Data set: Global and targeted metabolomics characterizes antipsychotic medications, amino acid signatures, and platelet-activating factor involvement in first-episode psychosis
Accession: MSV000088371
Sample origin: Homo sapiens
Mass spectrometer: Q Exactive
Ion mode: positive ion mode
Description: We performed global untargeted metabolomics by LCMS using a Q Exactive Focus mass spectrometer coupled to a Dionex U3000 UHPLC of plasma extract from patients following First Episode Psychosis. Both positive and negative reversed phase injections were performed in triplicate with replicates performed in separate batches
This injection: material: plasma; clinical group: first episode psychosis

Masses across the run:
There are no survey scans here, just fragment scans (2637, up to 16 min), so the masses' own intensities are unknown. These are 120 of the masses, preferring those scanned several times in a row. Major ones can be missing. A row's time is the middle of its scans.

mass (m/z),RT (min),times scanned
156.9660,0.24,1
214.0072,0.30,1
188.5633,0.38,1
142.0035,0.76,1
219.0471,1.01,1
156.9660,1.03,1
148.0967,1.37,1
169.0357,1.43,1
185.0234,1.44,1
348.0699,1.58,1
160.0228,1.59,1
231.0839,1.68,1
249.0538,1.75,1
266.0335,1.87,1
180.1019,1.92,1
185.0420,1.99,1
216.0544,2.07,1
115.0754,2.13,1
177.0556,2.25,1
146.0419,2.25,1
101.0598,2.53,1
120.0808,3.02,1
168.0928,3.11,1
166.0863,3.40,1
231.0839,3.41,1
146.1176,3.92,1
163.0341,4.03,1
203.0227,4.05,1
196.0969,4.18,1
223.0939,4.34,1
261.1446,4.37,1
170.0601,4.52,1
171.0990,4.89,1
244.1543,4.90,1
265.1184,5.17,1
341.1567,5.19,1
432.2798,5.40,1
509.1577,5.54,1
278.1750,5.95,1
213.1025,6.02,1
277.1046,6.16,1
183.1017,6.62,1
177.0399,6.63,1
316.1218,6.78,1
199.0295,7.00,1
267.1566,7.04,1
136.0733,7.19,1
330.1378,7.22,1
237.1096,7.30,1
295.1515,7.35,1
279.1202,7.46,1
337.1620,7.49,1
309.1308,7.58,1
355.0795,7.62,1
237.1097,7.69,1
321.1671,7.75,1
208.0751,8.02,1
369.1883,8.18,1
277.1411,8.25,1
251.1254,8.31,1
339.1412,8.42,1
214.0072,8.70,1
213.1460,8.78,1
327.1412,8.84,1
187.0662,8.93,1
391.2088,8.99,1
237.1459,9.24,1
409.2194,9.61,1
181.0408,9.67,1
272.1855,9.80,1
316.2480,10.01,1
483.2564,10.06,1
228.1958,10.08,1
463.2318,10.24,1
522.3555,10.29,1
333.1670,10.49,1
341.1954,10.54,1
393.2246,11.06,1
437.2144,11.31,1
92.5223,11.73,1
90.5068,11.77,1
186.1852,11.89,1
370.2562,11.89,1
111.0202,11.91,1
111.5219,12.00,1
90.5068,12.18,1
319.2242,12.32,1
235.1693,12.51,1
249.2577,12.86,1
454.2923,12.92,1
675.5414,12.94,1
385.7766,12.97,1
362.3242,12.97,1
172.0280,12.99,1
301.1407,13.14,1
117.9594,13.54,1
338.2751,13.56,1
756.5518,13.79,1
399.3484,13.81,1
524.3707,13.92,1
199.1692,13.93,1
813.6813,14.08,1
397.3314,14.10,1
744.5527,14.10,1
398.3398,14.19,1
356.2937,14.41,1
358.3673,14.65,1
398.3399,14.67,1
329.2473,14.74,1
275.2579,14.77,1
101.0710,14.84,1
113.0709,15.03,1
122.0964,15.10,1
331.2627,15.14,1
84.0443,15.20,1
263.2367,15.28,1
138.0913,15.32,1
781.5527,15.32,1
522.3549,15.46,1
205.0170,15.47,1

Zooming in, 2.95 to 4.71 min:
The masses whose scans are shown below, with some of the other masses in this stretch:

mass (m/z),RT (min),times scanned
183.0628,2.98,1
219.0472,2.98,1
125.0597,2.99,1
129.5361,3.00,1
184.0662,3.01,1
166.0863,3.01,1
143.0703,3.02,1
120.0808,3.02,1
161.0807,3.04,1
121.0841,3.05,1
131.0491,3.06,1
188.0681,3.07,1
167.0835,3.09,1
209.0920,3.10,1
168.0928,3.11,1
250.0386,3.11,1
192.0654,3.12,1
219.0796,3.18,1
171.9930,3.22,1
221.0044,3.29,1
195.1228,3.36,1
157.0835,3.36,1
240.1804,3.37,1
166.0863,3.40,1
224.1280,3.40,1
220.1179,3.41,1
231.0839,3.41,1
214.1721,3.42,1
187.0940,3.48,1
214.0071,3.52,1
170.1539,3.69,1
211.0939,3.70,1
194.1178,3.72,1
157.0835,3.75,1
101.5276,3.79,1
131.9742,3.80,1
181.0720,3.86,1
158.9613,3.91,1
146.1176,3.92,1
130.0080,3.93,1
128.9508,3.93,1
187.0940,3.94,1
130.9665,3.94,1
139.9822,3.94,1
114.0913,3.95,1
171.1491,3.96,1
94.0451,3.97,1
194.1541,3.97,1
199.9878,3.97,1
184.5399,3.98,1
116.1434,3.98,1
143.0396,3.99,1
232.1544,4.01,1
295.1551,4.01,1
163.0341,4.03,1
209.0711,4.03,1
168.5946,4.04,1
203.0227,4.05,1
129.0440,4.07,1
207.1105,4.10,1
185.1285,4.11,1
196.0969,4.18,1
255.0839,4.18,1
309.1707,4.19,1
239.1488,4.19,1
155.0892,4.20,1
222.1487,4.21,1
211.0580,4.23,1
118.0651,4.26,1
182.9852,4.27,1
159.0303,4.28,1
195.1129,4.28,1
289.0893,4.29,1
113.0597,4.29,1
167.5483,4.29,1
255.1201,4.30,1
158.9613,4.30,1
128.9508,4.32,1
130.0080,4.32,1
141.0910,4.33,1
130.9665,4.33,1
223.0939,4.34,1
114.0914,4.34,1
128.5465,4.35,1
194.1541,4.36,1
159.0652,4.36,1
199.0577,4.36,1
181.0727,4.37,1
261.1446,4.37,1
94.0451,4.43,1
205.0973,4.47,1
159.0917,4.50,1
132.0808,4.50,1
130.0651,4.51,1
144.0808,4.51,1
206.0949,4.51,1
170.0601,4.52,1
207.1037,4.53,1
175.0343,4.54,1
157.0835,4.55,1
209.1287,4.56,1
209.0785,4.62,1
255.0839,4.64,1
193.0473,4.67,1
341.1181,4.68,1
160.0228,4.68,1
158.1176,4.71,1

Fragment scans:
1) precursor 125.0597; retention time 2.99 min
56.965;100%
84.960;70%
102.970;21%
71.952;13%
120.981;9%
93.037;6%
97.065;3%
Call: Best ion formula, uncertain: C7H9O2+. This spectrum alone may not be enough to confirm it. Much of the strong signal is not assigned to this ion.

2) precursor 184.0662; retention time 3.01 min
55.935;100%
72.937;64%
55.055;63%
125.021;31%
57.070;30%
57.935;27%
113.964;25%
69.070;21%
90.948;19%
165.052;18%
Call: Best ion formula, uncertain: C7H12NaO4+. What was isolated is the M+1 isotope of that ion.

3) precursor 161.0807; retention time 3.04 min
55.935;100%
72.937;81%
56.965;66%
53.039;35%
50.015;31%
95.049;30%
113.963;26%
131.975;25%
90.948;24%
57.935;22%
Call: Best ion formula, uncertain: C7H13O4+. Much of the strong signal is not assigned to this ion.

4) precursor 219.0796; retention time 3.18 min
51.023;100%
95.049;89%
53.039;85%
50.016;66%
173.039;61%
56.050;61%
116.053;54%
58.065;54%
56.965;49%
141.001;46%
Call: C8H15N2O3S+; most likely C8H14N2O3S as [M+H]+. No structure assigned. This spectrum alone may not be enough to confirm it.
Candidates for C8H14N2O3S [M+H]+, with the chance of each:
  CC1(C)NC(C(=O)NCC(=O)O)CS1 (in silico), p=0.08
  C=CCSCC(N)C(=O)NCC(=O)O (in silico), p=0.03
  something else, p=0.89
Peaks:
  m/z 50.016 C4H2+•
  m/z 51.023 C4H3+ (C4H12N2O3S lost)
  m/z 53.039 C4H5+ (C4H10N2O3S lost)
  m/z 56.050 C3H6N+ (C5H9NO3S lost)
  m/z 58.065 C3H8N+ (C5H7NO3S lost)
  m/z 95.049 C6H7O+ (C2H8N2O2S lost)
  m/z 116.053 C5H10NS+ (C3H5NO3 lost)
  m/z 141.001 C6H5O2S+
  m/z 173.039 C6H9N2O2S+ (C2H6O lost)

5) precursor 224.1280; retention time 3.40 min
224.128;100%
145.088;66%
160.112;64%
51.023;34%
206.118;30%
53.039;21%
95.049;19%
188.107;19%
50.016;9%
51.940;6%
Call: The ion is C12H18NO3+.
Peaks:
  m/z 50.016 C4H2+•
  m/z 51.023 C4H3+ (C8H15NO3 lost)
  m/z 53.039 C4H5+ (C8H13NO3 lost)
  m/z 95.049 C6H7O+ (C6H11NO2 lost)
  m/z 145.088 C10H11N+•
  m/z 160.112 C11H14N+ (CH2O2 + H2O lost)
  m/z 188.107 C12H14NO+ (2 H2O lost)
  m/z 206.118 C12H16NO2+ (H2O lost)
  m/z 224.128 C12H18NO3+ (precursor)

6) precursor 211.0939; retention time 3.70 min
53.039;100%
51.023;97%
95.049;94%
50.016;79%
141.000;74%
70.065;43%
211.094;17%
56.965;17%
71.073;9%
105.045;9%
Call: Low-mass fragments fit 105.045 C6H5N2+, 70.065 C4H8N+, 53.039 C4H5+. Commonly read as 70.065 (proline immonium), though other structures fit. Tentative formulas, best first: C7H11N6O2+ 0.19.

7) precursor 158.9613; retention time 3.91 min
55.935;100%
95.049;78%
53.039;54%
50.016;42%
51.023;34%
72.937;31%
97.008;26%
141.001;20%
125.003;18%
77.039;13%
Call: Reads as salt cluster ion.

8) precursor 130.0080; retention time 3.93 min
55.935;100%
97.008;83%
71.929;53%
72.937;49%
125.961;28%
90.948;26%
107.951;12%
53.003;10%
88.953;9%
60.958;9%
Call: Reads as inorganic or metal-containing ion.

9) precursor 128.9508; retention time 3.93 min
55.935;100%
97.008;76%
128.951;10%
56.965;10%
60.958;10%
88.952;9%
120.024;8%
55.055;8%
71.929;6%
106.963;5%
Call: Reads as iron adduct ion (FeC2H3NO2+).

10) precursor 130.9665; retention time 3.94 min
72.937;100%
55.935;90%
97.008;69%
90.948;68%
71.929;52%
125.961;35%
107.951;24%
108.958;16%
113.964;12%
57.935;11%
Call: Reads as inorganic or metal-containing ion.

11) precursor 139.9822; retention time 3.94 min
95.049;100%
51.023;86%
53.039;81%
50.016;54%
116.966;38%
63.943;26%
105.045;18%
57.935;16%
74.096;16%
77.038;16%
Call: Unknown.

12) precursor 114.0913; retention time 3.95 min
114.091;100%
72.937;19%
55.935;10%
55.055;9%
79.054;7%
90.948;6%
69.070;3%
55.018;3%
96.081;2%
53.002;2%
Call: The ion is C6H12NO+.

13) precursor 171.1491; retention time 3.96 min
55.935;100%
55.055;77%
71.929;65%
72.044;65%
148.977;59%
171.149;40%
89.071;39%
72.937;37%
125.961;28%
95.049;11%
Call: C9H19N2O+; most likely C9H18N2O as [M+H]+. No structure assigned. Much of the strong signal is not assigned to this ion.

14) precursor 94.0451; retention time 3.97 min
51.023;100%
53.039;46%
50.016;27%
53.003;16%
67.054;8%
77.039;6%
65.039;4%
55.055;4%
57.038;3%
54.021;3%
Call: Unassigned.

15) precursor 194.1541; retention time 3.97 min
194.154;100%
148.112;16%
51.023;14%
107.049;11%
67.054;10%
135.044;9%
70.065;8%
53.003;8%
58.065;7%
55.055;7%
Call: Best ion formula, uncertain: C12H20NO+.
Peaks:
  m/z 51.023 C4H3+ (C8H17NO lost)
  m/z 53.003 C3HO+ (C9H19N lost)
  m/z 55.055 C4H7+ (C8H13NO lost)
  m/z 58.065 C3H8N+ (C9H12O lost)
  m/z 67.054 C5H7+ (C7H13NO lost)
  m/z 70.065 C4H8N+ (C8H12O lost)
  m/z 107.049 C7H7O+ (C5H13N lost)
  m/z 148.112 C10H14N+ (C2H6O lost)
  m/z 194.154 C12H20NO+ (precursor)

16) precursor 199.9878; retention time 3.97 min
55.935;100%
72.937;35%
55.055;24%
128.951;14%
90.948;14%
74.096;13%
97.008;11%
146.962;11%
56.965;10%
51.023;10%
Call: Reads as iron adduct ion (FeC5H8N2O3+).

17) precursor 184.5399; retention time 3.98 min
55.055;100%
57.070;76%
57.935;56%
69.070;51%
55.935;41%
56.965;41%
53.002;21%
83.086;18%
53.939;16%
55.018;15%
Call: No annotation.

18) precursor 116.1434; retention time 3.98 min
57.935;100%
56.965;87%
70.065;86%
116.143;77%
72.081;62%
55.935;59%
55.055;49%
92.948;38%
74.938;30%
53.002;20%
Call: Low-mass fragments fit 72.081 C4H10N+.

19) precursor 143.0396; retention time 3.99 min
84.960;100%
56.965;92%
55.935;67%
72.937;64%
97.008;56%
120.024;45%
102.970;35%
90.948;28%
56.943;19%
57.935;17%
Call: No confident match or formula.

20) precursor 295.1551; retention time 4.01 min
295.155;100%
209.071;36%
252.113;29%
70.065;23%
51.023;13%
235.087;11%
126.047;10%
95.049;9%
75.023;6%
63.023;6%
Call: C17H19N4O+; most likely C17H18N4O as [M+H]+. No structure assigned.
Candidates for C17H18N4O [M+H]+, with the chance of each:
  6-piperazin-1-yl-11H-benzo[b][1,4]benzodiazepin-3-ol, Oc1ccc2c(c1)N=C(N1CCNCC1)c1ccccc1N2, p=0.15
  O=C1CC=CC2=C1C(N1CCNCC1)=Nc1ccccc1N2, p=0.07
  6-piperazin-1-yl-11H-benzo[b][1,4]benzodiazepin-2-ol, Oc1ccc2c(c1)Nc1ccccc1C(N1CCNCC1)=N2 (in silico), p=0.03
  something else, p=0.75
Peaks:
  m/z 51.023 C4H3+
  m/z 63.023 C5H3+
  m/z 70.065 C4H8N+
  m/z 95.049 C6H7O+
  m/z 126.047 C10H6+•
  m/z 209.071 C13H9N2O+ (C4H10N2 lost)
  m/z 235.087 C15H11N2O+ (C2H8N2 lost)
  m/z 252.113 C15H14N3O+ (C2H5N lost)
  m/z 295.155 C17H19N4O+ (precursor)

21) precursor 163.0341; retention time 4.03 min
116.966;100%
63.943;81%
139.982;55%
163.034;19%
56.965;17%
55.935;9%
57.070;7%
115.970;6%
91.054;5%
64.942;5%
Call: Reads as inorganic or metal-containing ion.

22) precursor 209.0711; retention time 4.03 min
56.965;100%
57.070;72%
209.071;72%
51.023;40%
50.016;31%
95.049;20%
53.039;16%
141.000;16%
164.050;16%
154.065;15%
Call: Best ion formula, uncertain: C13H9N2O+. This spectrum alone may not be enough to confirm it.

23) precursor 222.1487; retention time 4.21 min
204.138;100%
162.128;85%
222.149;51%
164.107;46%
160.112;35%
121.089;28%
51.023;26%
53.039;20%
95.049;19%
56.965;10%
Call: The ion is C13H20NO2+.
Peaks:
  m/z 51.023 C4H3+ (C9H17NO2 lost)
  m/z 53.039 C4H5+ (C9H15NO2 lost)
  m/z 95.049 C6H7O+ (C7H13NO lost)
  m/z 121.089 C8H11N+•
  m/z 160.112 C11H14N+ (C2H6O2 lost)
  m/z 162.128 C11H16N+ (C2H4O2 lost)
  m/z 164.107 C10H14NO+ (C3H6O lost)
  m/z 204.138 C13H18NO+ (H2O lost)
  m/z 222.149 C13H20NO2+ (precursor)

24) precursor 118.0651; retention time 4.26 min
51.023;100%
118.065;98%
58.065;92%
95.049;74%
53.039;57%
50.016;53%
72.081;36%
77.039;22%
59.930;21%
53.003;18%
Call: The ion is C8H8N+.

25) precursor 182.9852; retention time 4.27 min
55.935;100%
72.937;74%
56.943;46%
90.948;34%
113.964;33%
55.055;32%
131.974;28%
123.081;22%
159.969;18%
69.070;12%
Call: Reads as inorganic or metal-containing ion.

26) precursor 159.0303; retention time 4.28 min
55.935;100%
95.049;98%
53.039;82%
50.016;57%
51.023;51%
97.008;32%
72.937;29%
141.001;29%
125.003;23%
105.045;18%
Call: The ion is C6H8NO2S+. Class: Benzene and substituted derivatives. What was isolated is the M+1 isotope of that ion.

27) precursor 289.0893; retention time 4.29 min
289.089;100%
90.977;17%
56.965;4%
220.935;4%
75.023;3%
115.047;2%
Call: Best ion formula, uncertain: C10H18NaO8+. This spectrum alone may not be enough to confirm it.

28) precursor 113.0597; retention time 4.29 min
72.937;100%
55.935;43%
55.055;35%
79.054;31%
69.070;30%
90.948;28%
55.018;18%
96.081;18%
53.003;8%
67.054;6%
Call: C6H9O2+; most likely C6H8O2 as [M+H]+. No structure assigned. Much of the strong signal is not assigned to this ion.

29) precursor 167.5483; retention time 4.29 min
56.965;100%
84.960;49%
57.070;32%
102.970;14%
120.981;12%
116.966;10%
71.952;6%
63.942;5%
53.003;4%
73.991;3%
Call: Reads as inorganic or metal-containing ion.

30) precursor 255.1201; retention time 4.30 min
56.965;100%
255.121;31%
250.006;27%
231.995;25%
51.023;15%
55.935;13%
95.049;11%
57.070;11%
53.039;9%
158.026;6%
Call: Low-mass fragments fit 57.070 C4H9+, 53.039 C4H5+, 51.023 C4H3+.

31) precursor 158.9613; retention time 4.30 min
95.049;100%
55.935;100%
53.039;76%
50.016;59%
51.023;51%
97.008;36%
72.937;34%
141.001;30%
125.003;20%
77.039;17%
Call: Reads as salt cluster ion.

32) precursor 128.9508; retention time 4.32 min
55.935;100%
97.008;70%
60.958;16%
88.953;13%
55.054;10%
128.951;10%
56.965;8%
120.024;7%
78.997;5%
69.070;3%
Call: Reads as iron adduct ion (FeC2H3NO2+).

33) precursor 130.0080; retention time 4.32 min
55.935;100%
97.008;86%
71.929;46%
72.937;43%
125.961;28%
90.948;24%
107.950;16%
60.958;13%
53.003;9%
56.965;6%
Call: Reads as inorganic or metal-containing ion.

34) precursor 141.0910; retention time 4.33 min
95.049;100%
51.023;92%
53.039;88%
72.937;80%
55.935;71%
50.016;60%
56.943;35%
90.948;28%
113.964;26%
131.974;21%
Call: The ion is C8H13O2+.
Peaks:
  m/z 50.016 C4H2+•
  m/z 51.023 C4H3+ (C4H10O2 lost)
  m/z 53.039 C4H5+ (C4H8O2 lost)
  m/z 95.049 C6H7O+ (C2H6O lost)

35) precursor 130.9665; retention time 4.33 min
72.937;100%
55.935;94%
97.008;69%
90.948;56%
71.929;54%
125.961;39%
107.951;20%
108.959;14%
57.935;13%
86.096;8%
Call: Reads as inorganic or metal-containing ion.

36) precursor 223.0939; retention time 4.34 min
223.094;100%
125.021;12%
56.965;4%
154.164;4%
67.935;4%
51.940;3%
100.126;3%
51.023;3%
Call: Best ion formula, uncertain: C10H16NaO4+.

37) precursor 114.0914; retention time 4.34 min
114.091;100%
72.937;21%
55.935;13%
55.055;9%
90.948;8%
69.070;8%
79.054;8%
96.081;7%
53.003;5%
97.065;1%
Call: The ion is C6H12NO+.

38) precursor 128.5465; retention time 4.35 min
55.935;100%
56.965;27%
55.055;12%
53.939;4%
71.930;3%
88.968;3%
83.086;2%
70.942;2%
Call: Reads as inorganic or metal-containing ion.

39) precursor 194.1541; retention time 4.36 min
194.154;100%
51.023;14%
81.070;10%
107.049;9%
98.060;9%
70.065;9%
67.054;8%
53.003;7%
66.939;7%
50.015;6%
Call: Best ion formula, uncertain: C12H20NO+.
Candidates for C12H19NO [M+H]+, with the chance of each:
  1-azatricyclo[7.3.1.05,13]tridecan-2-one, O=C1CCC2CCCC3CCCN1C32, p=0.22
  something else, p=0.78
Peaks:
  m/z 50.015 C4H2+•
  m/z 51.023 C4H3+ (C8H17NO lost)
  m/z 53.003 C3HO+ (C9H19N lost)
  m/z 67.054 C5H7+ (C7H13NO lost)
  m/z 70.065 C4H8N+ (C8H12O lost)
  m/z 81.070 C6H9+ (C6H11NO lost)
  m/z 98.060 C5H8NO+ (C7H12 lost)
  m/z 107.049 C7H7O+ (C5H13N lost)
  m/z 194.154 C12H20NO+ (precursor)

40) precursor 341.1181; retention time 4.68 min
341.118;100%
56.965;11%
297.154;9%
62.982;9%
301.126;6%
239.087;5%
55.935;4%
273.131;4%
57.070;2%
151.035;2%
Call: Low-mass fragments fit 57.070 C4H9+.

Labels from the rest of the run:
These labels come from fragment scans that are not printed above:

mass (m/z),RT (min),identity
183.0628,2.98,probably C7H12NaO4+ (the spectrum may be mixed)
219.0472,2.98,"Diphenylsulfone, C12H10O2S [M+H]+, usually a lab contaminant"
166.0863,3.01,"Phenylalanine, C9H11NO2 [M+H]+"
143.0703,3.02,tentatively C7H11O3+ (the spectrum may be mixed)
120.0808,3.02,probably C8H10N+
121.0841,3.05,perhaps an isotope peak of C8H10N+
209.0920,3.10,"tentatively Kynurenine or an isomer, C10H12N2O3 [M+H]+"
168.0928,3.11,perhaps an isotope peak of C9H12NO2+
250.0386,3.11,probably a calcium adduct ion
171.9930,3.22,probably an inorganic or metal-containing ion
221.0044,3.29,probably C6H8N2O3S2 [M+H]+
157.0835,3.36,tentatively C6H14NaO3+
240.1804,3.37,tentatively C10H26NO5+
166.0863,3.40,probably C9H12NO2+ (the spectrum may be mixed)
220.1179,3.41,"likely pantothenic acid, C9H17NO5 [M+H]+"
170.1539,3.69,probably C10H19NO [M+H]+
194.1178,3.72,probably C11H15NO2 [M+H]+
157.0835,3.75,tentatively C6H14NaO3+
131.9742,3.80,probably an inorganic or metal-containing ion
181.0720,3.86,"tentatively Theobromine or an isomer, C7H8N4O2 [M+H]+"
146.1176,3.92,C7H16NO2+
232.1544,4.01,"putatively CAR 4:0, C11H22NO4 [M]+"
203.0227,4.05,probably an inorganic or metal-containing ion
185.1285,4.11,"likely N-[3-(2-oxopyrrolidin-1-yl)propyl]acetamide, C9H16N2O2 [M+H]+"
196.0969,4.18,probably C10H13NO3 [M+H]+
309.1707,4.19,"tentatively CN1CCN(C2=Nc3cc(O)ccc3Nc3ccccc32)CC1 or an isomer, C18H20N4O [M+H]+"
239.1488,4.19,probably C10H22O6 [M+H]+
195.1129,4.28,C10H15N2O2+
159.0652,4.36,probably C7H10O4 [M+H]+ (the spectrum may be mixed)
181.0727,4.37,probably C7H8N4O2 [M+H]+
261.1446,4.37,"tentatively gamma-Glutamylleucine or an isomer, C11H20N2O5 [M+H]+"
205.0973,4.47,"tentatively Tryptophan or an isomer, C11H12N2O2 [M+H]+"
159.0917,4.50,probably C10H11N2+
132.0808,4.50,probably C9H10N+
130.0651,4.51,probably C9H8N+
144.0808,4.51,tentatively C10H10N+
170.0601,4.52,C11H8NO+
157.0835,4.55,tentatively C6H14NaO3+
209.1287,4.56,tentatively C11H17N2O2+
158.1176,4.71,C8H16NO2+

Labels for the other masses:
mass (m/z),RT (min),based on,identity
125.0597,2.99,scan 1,tentatively C7H9O2+ (the spectrum may be mixed)
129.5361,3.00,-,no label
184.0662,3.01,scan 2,perhaps an isotope peak of C7H12NaO4+
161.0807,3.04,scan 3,tentatively C7H13O4+ (the spectrum may be mixed)
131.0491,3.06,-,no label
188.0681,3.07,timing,probably [M+Na]+ of the molecule that gives 166.0863 (Phenylalanine)
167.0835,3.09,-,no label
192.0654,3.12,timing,probably [M+H-NH3]+ of the molecule that gives 209.0920 (tentatively Kynurenine or an isomer)
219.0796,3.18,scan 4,probably C8H14N2O3S [M+H]+
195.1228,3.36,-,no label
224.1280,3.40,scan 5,C12H18NO3+
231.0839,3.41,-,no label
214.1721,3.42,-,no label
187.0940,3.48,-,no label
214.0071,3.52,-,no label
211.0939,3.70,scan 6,no label
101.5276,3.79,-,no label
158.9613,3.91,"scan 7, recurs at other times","probably a salt cluster ion (perhaps background, or a peak's tail)"
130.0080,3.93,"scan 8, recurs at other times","probably an inorganic or metal-containing ion (perhaps background, or a peak's tail)"
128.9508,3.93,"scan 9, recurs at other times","probably an iron adduct ion (perhaps background, or a peak's tail)"
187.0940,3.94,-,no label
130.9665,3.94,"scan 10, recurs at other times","probably an inorganic or metal-containing ion (perhaps background, or a peak's tail)"
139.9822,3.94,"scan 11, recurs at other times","no label (perhaps background, or a peak's tail)"
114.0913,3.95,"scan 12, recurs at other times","probably C6H12NO+ (perhaps background, or a peak's tail)"
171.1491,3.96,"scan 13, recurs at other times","probably C9H18N2O [M+H]+ (the spectrum may be mixed) (perhaps background, or a peak's tail)"
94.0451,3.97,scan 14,no label
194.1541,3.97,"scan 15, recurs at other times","tentatively C12H20NO+ (perhaps background, or a peak's tail)"
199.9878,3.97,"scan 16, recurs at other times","probably an iron adduct ion (perhaps background, or a peak's tail)"
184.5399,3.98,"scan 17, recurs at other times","no label (perhaps background, or a peak's tail)"
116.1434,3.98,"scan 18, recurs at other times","no label (perhaps background, or a peak's tail)"
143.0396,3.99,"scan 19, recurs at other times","no label (perhaps background, or a peak's tail)"
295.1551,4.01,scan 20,probably C17H18N4O [M+H]+
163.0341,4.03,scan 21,probably an inorganic or metal-containing ion
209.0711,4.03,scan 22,tentatively C13H9N2O+
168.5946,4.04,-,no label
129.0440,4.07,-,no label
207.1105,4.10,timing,probably [M+Na]+ of the molecule that gives 185.1285 (likely N-[3-(2-oxopyrrolidin-1-yl)propyl]acetamide)
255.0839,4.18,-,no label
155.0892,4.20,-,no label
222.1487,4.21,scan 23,C13H20NO2+
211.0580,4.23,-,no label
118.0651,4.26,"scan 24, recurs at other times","probably C8H8N+ (perhaps background, or a peak's tail)"
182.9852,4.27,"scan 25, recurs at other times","probably an inorganic or metal-containing ion (perhaps background, or a peak's tail)"
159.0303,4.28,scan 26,perhaps an isotope peak of C6H8NO2S+
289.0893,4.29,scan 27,tentatively C10H18NaO8+
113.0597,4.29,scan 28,probably C6H8O2 [M+H]+ (the spectrum may be mixed)
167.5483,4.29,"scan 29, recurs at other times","probably an inorganic or metal-containing ion (perhaps background, or a peak's tail)"
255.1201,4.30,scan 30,no label
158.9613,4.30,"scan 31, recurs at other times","probably a salt cluster ion (perhaps background, or a peak's tail)"
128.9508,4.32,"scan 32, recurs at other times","probably an iron adduct ion (perhaps background, or a peak's tail)"
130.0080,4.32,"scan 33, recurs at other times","probably an inorganic or metal-containing ion (perhaps background, or a peak's tail)"
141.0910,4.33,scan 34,C8H13O2+
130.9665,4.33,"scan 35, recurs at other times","probably an inorganic or metal-containing ion (perhaps background, or a peak's tail)"
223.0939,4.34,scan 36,tentatively C10H16NaO4+
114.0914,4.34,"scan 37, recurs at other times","probably C6H12NO+ (perhaps background, or a peak's tail)"
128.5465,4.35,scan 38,probably an inorganic or metal-containing ion
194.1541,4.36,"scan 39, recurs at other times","tentatively C12H20NO+ (perhaps background, or a peak's tail)"
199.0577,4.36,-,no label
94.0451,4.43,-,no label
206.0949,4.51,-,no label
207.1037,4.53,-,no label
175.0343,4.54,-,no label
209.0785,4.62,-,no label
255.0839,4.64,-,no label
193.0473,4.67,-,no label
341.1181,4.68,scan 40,no label
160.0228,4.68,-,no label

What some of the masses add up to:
- At 3.01 min, 2 masses probably come from one molecule, Phenylalanine (C9H11NO2): 166.0863 [M+H]+ and 188.0681 [M+Na]+.
- At 3.10 min, 2 masses probably come from one molecule, tentatively Kynurenine or an isomer (C10H12N2O3): 209.0920 [M+H]+ and 192.0654 [M+H-NH3]+.
- At 4.11 min, 2 masses probably come from one molecule, likely N-[3-(2-oxopyrrolidin-1-yl)propyl]acetamide (C9H16N2O2): 185.1285 [M+H]+ and 207.1105 [M+Na]+.